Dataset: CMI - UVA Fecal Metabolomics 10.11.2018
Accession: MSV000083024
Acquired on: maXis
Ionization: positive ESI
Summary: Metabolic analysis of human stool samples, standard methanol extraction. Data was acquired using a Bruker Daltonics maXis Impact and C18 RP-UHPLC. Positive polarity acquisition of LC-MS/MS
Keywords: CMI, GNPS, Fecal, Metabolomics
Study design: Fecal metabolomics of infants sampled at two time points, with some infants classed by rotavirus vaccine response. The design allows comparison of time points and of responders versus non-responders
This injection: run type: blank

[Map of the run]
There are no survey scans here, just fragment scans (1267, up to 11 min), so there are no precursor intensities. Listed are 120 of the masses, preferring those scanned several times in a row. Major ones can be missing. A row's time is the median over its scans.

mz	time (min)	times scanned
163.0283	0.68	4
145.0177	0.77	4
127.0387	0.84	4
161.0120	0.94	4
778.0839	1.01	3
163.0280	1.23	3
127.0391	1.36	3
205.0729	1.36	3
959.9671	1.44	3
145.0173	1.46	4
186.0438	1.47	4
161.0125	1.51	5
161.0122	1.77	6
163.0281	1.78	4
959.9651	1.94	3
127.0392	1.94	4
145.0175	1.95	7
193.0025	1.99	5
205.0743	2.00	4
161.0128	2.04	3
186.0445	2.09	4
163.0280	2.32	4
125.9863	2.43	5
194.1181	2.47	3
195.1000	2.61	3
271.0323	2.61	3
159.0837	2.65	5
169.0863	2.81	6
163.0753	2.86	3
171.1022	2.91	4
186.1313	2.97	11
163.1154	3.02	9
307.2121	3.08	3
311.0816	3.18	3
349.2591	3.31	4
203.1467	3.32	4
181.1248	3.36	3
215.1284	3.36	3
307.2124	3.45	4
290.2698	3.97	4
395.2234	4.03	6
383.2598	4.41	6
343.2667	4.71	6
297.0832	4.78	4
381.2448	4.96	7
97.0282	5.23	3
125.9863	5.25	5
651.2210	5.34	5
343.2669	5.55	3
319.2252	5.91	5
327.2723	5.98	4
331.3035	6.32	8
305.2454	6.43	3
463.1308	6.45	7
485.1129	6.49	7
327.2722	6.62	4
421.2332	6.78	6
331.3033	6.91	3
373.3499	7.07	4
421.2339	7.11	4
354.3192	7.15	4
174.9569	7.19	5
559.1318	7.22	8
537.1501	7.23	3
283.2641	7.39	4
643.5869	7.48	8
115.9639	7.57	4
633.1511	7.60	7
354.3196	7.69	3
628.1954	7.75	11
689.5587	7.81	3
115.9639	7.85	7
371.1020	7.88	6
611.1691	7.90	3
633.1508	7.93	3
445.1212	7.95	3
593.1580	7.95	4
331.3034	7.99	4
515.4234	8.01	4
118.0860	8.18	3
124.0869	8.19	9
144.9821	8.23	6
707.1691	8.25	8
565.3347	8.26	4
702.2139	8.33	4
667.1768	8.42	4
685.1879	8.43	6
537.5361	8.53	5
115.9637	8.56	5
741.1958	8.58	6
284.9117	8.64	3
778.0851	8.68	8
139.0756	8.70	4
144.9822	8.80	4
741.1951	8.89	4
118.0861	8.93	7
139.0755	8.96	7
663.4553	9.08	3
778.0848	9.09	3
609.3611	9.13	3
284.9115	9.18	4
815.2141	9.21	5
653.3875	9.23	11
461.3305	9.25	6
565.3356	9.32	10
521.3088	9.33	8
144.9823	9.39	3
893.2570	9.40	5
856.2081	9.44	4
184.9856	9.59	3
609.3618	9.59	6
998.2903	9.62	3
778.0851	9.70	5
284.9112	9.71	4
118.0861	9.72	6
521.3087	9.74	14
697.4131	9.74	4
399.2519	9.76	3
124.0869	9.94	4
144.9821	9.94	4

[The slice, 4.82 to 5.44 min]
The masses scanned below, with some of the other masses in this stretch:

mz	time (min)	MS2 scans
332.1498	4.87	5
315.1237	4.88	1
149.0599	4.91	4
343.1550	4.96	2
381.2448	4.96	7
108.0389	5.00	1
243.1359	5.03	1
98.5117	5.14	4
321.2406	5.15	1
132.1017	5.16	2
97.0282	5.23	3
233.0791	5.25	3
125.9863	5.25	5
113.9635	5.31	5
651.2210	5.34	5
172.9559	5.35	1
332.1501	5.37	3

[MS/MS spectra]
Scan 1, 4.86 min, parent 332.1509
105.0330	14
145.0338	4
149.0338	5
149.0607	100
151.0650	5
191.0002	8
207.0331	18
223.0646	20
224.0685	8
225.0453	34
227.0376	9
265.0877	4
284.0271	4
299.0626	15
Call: Tentative composition C18H22NO5+.
Fragment ions: 105.0330 = C7H5O+; 149.0607 = C9H9O2+; 265.0877 = C17H13O3+

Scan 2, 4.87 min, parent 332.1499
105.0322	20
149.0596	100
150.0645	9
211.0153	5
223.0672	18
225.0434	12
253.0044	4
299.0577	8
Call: The ion is C18H22NO5+.
Fragment ions: 149.0596 = C9H9O2+

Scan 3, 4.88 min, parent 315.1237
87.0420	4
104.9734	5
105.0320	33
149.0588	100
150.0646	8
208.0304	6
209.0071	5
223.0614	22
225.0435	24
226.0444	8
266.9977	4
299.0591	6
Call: Ion C18H19O5+, likely [M+H]+ of C18H18O5; structure open.
Possible structures for C18H18O5 [M+H]+ (probability): 0.43 Diethylene glycol dibenzoate, O=C(OCCOCCOC(=O)c1ccccc1)c1ccccc1; 0.57 none of these
Fragment ions: 149.0588 = C9H9O2+; 223.0614 = C11H11O5+

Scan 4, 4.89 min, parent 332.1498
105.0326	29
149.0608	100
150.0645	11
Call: The ion is C18H22NO5+. A better scan would help confirm this.
Fragment ions: 105.0326 = C7H5O+; 149.0608 = C9H9O2+

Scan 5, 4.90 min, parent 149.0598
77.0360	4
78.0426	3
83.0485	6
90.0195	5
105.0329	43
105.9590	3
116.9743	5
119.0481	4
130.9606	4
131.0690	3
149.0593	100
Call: Ion C9H9O2+, likely [M+H]+ of C9H8O2; structure open.
Possible structures for C9H8O2 [M+H]+ (probability): 0.28 Cinnamic acid, O=C(O)C=Cc1ccccc1; 0.08 Vinyl benzoate, C=COC(=O)c1ccccc1; 0.64 none of these
Fragment ions: 83.0485 = C5H7O+; 105.0329 = C7H5O+; 119.0481 = C8H7O+; 149.0593 = C9H9O2+ (precursor)

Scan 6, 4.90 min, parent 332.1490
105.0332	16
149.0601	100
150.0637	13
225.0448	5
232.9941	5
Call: The ion is C18H22NO5+. A better scan would help confirm this.
Fragment ions: 105.0332 = C7H5O+; 149.0601 = C9H9O2+

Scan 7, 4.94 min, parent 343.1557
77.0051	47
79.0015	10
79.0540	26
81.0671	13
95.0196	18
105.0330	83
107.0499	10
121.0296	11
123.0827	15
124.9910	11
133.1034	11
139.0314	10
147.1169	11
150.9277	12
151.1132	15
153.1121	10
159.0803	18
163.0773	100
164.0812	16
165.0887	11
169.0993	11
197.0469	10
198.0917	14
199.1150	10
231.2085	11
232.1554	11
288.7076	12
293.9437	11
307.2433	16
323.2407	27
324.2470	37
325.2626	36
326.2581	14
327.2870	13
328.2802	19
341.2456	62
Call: Ion C20H23O5+, likely [M+H]+ of C20H22O5; structure open. Much of the strong signal is not assigned to this ion.

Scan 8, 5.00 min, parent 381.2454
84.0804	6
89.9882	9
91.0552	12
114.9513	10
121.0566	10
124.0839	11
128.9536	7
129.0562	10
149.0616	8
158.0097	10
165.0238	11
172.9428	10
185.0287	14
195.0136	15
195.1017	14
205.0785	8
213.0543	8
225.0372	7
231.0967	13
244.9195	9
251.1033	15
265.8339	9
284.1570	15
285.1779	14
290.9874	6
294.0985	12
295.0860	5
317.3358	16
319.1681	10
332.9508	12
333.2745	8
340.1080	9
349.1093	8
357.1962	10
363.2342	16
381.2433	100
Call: Losses from the precursor: H2O to 363.2342. Small ions: 91.0552 C7H7+, 84.0804 C5H10N+. No formula scored well. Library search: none.

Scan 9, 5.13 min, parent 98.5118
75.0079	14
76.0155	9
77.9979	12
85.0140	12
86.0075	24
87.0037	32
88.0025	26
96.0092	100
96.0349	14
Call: No formula scored well. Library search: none.

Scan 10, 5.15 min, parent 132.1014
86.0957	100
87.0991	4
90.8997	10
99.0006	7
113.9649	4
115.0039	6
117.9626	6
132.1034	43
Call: Tentatively Leucine, CC(C)CC(N)C(=O)O or a related isomer (C6H13NO2, [M+H]+). Likely class: Carboxylic acids and derivatives. A better scan would help confirm this.
Fragment ions: 86.0957 = C5H12N+; 132.1034 = C6H14NO2+ (precursor)

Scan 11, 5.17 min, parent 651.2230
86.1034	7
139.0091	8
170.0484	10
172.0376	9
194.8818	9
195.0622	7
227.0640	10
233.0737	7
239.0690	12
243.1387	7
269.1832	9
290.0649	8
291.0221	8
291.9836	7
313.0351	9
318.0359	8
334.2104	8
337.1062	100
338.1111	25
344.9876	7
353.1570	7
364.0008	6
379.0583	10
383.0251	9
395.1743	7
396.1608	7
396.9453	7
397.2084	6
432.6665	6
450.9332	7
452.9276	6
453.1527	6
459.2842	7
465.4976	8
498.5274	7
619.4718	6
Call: Tentative composition C36H36NaO10+. A better scan would help confirm this.
Fragment ions: 195.0622 = C8H12NaO4+; 243.1387 = C16H19O2+; 313.0351 = C16H9O7+

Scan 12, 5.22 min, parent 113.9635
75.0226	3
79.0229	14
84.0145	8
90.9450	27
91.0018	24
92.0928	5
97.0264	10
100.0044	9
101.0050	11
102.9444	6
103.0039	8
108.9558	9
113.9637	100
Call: Likely inorganic or metal-containing ion. A better scan would help confirm this.

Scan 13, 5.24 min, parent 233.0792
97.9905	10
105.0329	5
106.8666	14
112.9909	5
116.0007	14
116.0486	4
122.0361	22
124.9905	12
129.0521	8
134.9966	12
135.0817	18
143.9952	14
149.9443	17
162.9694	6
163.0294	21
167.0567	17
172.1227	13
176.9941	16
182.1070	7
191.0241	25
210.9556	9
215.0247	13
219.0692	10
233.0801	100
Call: Tentative composition C11H14NaO4+. A better scan would help confirm this. Much of the strong signal is not assigned to this ion.

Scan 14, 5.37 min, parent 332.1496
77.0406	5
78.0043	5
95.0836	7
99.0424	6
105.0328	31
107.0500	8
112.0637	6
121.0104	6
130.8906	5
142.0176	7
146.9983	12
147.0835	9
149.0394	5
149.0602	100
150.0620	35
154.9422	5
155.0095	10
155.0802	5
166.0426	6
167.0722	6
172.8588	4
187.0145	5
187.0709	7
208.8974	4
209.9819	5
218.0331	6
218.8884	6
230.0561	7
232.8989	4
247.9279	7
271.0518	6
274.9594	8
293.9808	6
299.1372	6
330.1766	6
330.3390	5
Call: The ion is C18H22NO5+.
Fragment ions: 105.0328 = C7H5O+; 107.0500 = C7H7O+; 149.0602 = C9H9O2+

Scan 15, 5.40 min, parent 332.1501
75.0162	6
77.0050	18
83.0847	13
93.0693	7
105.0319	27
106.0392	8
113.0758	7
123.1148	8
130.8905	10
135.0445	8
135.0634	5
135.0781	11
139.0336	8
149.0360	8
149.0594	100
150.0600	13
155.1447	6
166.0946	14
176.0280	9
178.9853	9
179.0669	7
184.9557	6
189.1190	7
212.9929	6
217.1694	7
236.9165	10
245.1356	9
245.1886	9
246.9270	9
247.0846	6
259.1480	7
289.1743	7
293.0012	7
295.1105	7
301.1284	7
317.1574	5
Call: Tentative composition C18H22NO5+. A better scan would help confirm this.
Fragment ions: 83.0847 = C6H11+; 93.0693 = C7H9+; 135.0445 = C8H7O2+; 149.0594 = C9H9O2+

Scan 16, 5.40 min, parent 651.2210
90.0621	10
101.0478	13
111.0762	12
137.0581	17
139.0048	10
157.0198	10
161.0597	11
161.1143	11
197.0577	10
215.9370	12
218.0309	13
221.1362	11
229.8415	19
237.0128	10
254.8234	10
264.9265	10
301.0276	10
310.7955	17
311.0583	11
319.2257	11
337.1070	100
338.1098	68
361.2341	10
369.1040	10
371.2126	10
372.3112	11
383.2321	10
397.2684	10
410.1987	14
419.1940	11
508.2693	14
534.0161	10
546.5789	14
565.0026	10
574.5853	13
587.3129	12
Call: Tentative composition C36H36NaO10+. A better scan would help confirm this.

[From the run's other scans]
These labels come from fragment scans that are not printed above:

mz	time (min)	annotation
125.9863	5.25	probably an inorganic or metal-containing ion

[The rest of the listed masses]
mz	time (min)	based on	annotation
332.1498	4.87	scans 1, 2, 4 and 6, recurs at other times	tentatively C18H22NO5+ (perhaps background, or a peak's tail)
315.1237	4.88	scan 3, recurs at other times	probably C18H18O5 [M+H]+ (perhaps background, or a peak's tail)
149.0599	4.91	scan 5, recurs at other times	probably C9H8O2 [M+H]+ (perhaps background, or a peak's tail)
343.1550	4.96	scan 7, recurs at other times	probably C20H22O5 [M+H]+ (the spectrum may be mixed) (perhaps background, or a peak's tail)
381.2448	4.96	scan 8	unknown
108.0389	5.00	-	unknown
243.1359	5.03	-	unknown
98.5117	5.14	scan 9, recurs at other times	unknown (perhaps background, or a peak's tail)
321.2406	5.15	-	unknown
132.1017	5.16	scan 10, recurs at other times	tentatively Leucine or an isomer, C6H13NO2 [M+H]+ (perhaps background, or a peak's tail)
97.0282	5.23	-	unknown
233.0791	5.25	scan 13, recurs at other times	tentatively C11H14NaO4+ (the spectrum may be mixed) (perhaps background, or a peak's tail)
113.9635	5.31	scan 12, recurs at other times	probably an inorganic or metal-containing ion (perhaps background, or a peak's tail)
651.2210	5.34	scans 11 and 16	tentatively C36H36NaO10+
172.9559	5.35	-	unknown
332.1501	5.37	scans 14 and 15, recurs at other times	C18H22NO5+ (perhaps background, or a peak's tail)